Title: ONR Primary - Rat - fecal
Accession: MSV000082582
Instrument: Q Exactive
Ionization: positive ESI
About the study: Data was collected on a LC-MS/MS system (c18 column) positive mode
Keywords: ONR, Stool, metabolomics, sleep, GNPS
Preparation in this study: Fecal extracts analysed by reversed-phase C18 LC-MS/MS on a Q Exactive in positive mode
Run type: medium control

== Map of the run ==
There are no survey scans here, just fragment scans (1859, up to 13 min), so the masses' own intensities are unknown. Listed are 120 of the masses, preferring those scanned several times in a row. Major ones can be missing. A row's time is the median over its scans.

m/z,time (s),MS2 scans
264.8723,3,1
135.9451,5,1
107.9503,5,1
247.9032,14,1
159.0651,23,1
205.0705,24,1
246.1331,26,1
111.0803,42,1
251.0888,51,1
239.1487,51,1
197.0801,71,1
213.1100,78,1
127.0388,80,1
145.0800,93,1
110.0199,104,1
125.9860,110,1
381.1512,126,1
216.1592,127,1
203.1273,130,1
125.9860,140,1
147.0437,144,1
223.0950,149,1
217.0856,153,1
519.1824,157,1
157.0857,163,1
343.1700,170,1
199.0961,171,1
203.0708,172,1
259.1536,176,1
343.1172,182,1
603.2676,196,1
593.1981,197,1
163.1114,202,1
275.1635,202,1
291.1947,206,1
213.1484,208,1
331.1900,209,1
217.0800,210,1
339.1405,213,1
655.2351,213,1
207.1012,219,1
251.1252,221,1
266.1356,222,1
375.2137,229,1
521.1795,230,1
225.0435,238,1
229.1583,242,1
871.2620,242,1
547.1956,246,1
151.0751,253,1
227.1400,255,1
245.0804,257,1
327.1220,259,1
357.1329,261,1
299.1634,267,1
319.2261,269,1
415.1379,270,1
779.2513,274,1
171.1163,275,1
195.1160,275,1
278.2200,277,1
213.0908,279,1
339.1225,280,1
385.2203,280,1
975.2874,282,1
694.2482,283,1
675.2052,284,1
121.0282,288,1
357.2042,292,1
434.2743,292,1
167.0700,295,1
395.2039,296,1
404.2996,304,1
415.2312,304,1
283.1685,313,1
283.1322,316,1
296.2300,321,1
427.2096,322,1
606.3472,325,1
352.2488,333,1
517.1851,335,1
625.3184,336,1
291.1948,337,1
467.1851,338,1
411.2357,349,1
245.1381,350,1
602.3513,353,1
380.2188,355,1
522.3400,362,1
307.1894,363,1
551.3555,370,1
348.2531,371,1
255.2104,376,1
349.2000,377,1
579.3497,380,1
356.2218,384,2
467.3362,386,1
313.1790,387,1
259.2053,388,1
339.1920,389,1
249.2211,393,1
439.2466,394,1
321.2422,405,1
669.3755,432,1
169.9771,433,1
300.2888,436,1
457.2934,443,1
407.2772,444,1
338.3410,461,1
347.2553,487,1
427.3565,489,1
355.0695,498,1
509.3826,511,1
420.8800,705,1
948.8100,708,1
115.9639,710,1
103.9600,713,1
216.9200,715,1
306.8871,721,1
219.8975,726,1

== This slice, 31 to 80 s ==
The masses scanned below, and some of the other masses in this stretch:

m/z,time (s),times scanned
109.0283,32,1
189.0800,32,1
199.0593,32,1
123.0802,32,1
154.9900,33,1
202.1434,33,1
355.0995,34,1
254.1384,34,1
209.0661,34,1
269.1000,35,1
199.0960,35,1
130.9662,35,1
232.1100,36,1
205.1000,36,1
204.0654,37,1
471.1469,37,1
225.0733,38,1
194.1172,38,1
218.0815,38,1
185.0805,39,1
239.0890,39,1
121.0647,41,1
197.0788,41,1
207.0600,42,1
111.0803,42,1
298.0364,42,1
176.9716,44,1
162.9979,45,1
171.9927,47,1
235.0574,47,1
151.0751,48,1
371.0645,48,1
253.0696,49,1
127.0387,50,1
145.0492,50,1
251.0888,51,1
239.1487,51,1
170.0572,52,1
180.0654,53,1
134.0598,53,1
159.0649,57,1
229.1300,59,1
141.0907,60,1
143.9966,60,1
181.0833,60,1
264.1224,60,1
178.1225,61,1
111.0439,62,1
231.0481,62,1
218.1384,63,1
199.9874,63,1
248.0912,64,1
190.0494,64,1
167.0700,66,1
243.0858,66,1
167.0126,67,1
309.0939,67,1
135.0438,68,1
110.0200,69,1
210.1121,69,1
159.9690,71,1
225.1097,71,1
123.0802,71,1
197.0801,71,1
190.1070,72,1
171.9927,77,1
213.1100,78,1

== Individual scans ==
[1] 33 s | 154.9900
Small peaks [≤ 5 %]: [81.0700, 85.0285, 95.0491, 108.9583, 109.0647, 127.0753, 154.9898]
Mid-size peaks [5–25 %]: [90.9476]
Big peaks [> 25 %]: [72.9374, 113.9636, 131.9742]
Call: Likely inorganic or metal-containing ion.

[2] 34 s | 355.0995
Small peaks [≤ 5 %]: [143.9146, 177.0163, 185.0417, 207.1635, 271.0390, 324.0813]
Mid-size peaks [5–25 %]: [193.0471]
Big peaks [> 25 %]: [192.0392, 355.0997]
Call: Fragment formulas: 193.0471 C8H10NaO4+, 185.0417 C6H10NaO5+. Tentatively Leonuriside A, COc1cc(O)cc(OC)c1OC1OC(CO)C(O)C(O)C1O or a related isomer (C14H20O9, [M+Na]+).
Structure candidates for C14H20O9 [M+Na]+, most likely first:
Leonuriside A, COc1cc(O)cc(OC)c1OC1OC(CO)C(O)C(O)C1O, p=32%
Koaburaside, COc1cc(OC2OC(CO)C(O)C(O)C2O)cc(OC)c1O, p=16%
not listed, p=52%

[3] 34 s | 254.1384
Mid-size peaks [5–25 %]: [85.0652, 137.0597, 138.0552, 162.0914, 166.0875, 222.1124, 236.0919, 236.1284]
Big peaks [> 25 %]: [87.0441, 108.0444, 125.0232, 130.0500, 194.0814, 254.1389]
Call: Assigned product ions: 194.0814 C10H12NO3+, 87.0441 C4H7O2+. Best ion formula, uncertain: C13H20NO4+.

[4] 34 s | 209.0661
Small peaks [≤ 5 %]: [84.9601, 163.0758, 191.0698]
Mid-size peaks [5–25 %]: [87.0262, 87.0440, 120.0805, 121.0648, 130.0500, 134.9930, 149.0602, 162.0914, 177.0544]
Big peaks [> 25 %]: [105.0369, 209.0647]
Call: Assigned product ions: 105.0369 C4H9OS+, 87.0262 C4H7S+. Best ion formula, uncertain: C8H17O2S2+.

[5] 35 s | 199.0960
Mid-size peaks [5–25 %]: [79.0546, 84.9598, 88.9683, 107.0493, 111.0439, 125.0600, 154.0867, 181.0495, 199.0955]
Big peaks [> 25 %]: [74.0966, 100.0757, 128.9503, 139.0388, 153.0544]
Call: Ion formula C10H15O4+; adduct and structure open. A better scan would help confirm this.

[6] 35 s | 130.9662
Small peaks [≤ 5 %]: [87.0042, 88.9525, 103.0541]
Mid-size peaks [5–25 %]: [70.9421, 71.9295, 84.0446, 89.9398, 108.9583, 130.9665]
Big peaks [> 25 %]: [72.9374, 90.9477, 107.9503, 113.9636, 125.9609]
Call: Likely inorganic or metal-containing ion.

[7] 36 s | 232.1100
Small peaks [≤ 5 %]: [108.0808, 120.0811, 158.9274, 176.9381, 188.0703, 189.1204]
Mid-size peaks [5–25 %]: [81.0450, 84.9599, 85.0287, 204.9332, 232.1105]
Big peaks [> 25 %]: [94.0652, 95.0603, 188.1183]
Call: Fragments with one fitting formula: 95.0603 C5H7N2+, 94.0652 C6H8N+, 85.0287 C4H5O2+, 81.0450 C4H5N2+.

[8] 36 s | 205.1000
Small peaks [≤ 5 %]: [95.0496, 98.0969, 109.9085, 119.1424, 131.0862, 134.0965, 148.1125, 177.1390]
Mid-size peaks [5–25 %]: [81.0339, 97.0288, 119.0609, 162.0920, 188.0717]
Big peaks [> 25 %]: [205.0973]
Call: Fragments with one fitting formula: 98.0969 C6H12N+.

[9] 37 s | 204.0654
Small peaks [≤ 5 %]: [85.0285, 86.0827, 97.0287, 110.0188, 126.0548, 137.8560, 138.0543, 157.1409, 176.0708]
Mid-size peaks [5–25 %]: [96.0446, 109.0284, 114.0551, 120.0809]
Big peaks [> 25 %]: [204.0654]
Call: Best ion formula, uncertain: C11H10NO3+.

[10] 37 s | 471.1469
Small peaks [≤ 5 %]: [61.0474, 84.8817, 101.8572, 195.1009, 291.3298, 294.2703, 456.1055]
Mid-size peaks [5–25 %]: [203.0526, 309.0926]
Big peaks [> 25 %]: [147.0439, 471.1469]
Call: Best ion formula, uncertain: C19H28NaO12+.
Structure candidates for C19H28O12 [M+Na]+, most likely first:
COc1cccc(OC2OC(CO)C(OC3OC(CO)C(O)C(O)C3O)C(O)C2O)c1, p=12%
COC(=O)C1=COC(OC2OC(CO)C(O)C(O)C2O)C2C1CCC2(O)COC(C)=O, p=6%
OCc1ccccc1OC1OC(CO)C(O)C(O)C1OC1OC(CO)C(O)C(O)C1O, p=3%
not listed, p=79%

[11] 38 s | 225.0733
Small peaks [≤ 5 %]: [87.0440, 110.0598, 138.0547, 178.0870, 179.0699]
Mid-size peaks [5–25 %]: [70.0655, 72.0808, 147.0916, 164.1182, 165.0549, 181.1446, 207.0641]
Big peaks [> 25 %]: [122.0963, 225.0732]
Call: Precursor loses H2O to 207.0641. Fragments with one fitting formula: 87.0440 C4H7O2+, 72.0808 C4H10N+, 70.0655 C4H8N+. Commonly read as 70.0655 (proline immonium), though other structures fit.

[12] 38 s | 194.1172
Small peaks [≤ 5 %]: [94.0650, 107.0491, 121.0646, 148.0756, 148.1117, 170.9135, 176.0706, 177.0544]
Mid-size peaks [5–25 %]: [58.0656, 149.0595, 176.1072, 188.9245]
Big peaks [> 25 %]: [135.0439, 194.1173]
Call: Assigned ions: 135.0439 C8H7O2+, 58.0656 C3H8N+. [M]+ of C11H16NO2; best candidate, uncertain: (4-carboxyphenyl)methyl-trimethylazanium, C[N+](C)(C)Cc1ccc(C(=O)O)cc1.
Structure candidates for C11H16NO2 [M]+, most likely first:
(4-carboxyphenyl)methyl-trimethylazanium, C[N+](C)(C)Cc1ccc(C(=O)O)cc1, p=62%
(3-carboxyphenyl)methyl-trimethylazanium, C[N+](C)(C)Cc1cccc(C(=O)O)c1, p=3%
not listed, p=35%

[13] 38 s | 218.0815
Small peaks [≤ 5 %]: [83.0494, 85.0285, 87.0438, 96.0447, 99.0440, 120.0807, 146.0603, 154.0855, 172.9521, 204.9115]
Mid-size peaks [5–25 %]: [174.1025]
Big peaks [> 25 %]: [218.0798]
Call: Fragments with one fitting formula: 120.0807 C8H10N+, 99.0440 C5H7O2+, 96.0447 C5H6NO+, 85.0285 C4H5O2+, 83.0494 C5H7O+. Commonly read as 120.0807 (phenylalanine immonium), though other structures fit.

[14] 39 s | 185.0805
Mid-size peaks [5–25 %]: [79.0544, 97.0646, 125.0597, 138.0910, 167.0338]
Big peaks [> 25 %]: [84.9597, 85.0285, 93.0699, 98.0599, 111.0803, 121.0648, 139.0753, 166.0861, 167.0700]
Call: Fragment formulas: 167.0700 C9H11O3+, 139.0753 C8H11O2+. Ion formula C9H13O4+; adduct and structure open.

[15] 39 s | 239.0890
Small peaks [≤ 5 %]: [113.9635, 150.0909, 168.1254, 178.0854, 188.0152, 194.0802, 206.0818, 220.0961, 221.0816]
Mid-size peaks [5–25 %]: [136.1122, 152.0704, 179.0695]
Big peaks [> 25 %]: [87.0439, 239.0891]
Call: Precursor loses C2H4O2 to 179.0695. Fragments with one fitting formula: 87.0439 C4H7O2+.

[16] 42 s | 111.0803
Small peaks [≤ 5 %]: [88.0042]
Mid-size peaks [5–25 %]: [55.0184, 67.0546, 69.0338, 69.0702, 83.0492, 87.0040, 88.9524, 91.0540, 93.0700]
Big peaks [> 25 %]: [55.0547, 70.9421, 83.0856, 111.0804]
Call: Assigned ions: 83.0856 C6H11+, 69.0338 C4H5O+, 55.0547 C4H7+. Ion formula C7H11O+; adduct and structure open.

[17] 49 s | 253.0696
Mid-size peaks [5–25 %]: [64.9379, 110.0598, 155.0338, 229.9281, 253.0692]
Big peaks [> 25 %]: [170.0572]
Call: Tentative formulas, best first: C12H13O6+ 0.18. Fragments with one fitting formula: 155.0338 C7H7O4+, 110.0598 C6H8NO+.

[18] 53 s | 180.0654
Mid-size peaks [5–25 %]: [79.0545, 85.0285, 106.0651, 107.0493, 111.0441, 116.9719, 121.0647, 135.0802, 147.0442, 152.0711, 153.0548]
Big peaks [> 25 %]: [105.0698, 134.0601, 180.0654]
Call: Ion formula C9H10NO3+; adduct and structure open.
Structure candidates, most likely first:
Adrenochrome, CN1CC(O)C2=CC(=O)C(=O)C=C21 as [M+H]+, p=17%
dopa, NC(Cc1ccc(O)c(O)c1)C(=O)O as [M+H-H2O]+, p=4%
not listed, p=79%

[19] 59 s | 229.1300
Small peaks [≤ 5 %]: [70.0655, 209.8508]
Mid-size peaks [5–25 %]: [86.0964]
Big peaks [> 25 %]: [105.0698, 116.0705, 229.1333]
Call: Fragments with one fitting formula: 116.0705 C5H10NO2+, 105.0698 C8H9+, 86.0964 C5H12N+. Commonly read as 86.0964 (leucine or isoleucine immonium), though other structures fit.

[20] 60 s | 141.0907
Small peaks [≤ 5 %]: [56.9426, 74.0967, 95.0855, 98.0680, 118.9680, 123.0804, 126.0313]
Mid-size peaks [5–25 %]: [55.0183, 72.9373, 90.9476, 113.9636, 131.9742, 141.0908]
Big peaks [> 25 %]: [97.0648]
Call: Fragment formulas: 97.0648 C6H9O+, 55.0183 C3H3O+. Ion formula C8H13O2+; adduct and structure open.
Structure candidates for C8H12O2 [M+H]+, most likely first:
ethenyl hex-2-enoate, C=COC(=O)C=CCCC, p=23%
6-ethenoxyhex-1-en-3-one, C=COCCCC(=O)C=C, p=7%
CCCC=CC(=O)CC=O (in silico), p=5%
5-oxooct-6-enal, CC=CC(=O)CCCC=O, p=4%
ethenyl 4-methylpent-2-enoate, C=COC(=O)C=CC(C)C, p=4%
not listed, p=57%

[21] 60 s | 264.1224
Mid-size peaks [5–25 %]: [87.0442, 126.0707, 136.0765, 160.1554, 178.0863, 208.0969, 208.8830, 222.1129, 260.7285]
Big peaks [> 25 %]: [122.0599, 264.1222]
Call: Best ion formula, uncertain: C14H18NO4+.

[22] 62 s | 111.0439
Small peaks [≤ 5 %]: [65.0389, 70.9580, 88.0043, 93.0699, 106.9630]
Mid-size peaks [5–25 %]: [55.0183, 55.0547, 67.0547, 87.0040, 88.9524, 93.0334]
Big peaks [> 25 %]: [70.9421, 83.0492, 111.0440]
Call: Peaks explained: 83.0492 C5H7O+, 55.0547 C4H7+. Ion formula C6H7O2+; adduct and structure open.

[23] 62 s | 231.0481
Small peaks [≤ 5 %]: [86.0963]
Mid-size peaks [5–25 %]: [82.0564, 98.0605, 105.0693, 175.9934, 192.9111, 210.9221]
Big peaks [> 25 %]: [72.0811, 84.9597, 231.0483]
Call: Fragments with one fitting formula: 105.0693 C8H9+.

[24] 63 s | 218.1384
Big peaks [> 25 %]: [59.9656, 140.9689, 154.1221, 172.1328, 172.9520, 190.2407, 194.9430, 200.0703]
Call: Assigned ions: 172.1328 C9H18NO2+, 154.1221 C9H16NO+. Ion formula C10H20NO4+; adduct and structure open.

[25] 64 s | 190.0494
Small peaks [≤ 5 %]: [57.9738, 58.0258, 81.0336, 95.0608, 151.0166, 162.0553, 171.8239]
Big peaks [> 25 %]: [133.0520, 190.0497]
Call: Fragment formulas: 162.0553 C9H8NO2+, 81.0336 C5H5O+. Likely formula C10H7NO3 ([M+H]+, ion C10H8NO3+).
Structure candidates for C10H7NO3 [M+H]+, most likely first:
O=Cc1c2[nH]c3cccc(c13)OCO2, p=12%
Kynurenic acid, O=C(O)c1cc(=O)c2ccccc2[nH]1, p=5%
N-(2-formyl-1-benzofuran-5-yl)formamide, O=CNc1ccc2oc(C=O)cc2c1, p=4%
not listed, p=79%

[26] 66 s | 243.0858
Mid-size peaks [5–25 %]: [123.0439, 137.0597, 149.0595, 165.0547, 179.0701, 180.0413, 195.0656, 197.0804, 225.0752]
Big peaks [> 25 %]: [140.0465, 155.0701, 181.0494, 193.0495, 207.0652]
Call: Peaks explained: 207.0652 C11H11O4+, 193.0495 C10H9O4+, 181.0494 C9H9O4+, 155.0701 C8H11O3+. Likely formula C11H14O6 ([M+H]+, ion C11H15O6+).
Structure candidates for C11H14O6 [M+H]+, most likely first:
2,3-dihydroxy-1-(4-hydroxy-3,5-dimethoxyphenyl)propan-1-one, COc1cc(C(=O)C(O)CO)cc(OC)c1O, p=48%
methyl 2-hydroxy-2-(4-hydroxy-3,5-dimethoxyphenyl)acetate, COC(=O)C(O)c1cc(OC)c(O)c(OC)c1, p=4%
not listed, p=48%

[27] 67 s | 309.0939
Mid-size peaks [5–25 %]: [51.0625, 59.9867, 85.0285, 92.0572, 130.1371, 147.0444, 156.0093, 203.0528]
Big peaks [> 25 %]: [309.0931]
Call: Fragments: 203.0528 C6H12NaO6+, 147.0444 C9H7O2+. Ion formula C13H18NaO7+; adduct and structure open.
Structure candidates for C13H18O7 [M+Na]+, most likely first:
2-hydroxybenzyl beta-d-glucopyranoside, OCC1OC(OCc2ccccc2O)C(O)C(O)C1O, p=6%
Cc1ccc(O)c(OC2OC(CO)C(O)C(O)C2O)c1 (in silico), p=5%
Cc1cc(O)cc(OC2OC(CO)C(O)C(O)C2O)c1, p=4%
not listed, p=85%

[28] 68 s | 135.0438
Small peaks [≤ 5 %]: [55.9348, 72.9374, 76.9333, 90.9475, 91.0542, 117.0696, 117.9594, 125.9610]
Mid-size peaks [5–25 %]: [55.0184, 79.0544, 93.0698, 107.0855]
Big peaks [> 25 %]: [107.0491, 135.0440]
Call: Fragments: 107.0491 C7H7O+, 79.0544 C6H7+, 55.0184 C3H3O+. Ion formula C8H7O2+; adduct and structure open. May be an in-source fragment.

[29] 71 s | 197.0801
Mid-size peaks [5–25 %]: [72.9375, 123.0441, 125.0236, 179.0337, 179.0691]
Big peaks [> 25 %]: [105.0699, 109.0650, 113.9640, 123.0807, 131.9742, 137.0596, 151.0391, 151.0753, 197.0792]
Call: Ion formula C10H13O4+; adduct and structure open.

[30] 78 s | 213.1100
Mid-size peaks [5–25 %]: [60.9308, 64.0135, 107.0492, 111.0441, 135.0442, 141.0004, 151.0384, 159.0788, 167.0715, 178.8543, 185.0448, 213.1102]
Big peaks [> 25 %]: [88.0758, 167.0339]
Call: Fragments with one fitting formula: 88.0758 C4H10NO+.

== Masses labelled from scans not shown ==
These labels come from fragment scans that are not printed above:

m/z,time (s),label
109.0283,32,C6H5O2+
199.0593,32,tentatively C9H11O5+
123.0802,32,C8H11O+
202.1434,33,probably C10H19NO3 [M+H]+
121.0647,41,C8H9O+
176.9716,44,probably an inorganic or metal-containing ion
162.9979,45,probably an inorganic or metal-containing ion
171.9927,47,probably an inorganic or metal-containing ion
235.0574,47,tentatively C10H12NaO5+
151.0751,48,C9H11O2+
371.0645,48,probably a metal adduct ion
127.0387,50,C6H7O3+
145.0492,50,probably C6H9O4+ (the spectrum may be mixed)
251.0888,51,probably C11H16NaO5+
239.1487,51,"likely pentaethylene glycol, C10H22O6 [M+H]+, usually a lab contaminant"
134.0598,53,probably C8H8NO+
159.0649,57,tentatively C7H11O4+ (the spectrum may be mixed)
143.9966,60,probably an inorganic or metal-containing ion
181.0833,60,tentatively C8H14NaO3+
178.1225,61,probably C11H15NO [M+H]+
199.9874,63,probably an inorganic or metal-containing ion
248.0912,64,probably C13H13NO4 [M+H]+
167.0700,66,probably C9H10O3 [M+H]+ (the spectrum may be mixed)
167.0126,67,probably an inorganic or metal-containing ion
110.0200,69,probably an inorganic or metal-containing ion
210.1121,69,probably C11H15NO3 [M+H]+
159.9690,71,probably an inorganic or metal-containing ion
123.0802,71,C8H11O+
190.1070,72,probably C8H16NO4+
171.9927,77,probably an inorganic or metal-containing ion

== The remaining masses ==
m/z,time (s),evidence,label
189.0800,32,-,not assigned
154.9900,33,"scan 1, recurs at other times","probably an inorganic or metal-containing ion (perhaps background, or a peak's tail)"
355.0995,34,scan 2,"tentatively Leonuriside A or an isomer, C14H20O9 [M+Na]+"
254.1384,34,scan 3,tentatively C13H20NO4+
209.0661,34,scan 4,tentatively C8H17O2S2+
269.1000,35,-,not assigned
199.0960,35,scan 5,probably C10H15O4+
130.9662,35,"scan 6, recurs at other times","probably an inorganic or metal-containing ion (perhaps background, or a peak's tail)"
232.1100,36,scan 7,not assigned
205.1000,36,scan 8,not assigned
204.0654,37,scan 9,tentatively C11H10NO3+
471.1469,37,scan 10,tentatively C19H28NaO12+
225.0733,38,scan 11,not assigned
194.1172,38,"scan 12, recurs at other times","tentatively (4-carboxyphenyl)methyl-trimethylazanium, C11H16NO2 [M]+, usually a lab contaminant (perhaps background, or a peak's tail)"
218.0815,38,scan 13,not assigned
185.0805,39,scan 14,C9H13O4+
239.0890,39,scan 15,not assigned
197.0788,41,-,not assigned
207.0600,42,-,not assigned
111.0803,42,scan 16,C7H11O+
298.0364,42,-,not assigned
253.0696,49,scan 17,not assigned
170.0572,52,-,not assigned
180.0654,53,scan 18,C9H10NO3+
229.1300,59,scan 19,not assigned
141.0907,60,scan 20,C8H13O2+
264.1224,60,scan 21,tentatively C14H18NO4+
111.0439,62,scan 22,C6H7O2+
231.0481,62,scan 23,not assigned
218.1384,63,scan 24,probably C10H20NO4+
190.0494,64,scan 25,probably C10H7NO3 [M+H]+
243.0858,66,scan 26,probably C11H14O6 [M+H]+
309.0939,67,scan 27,C13H18NaO7+
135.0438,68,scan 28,C8H7O2+
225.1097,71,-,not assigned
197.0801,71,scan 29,C10H13O4+
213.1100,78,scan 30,not assigned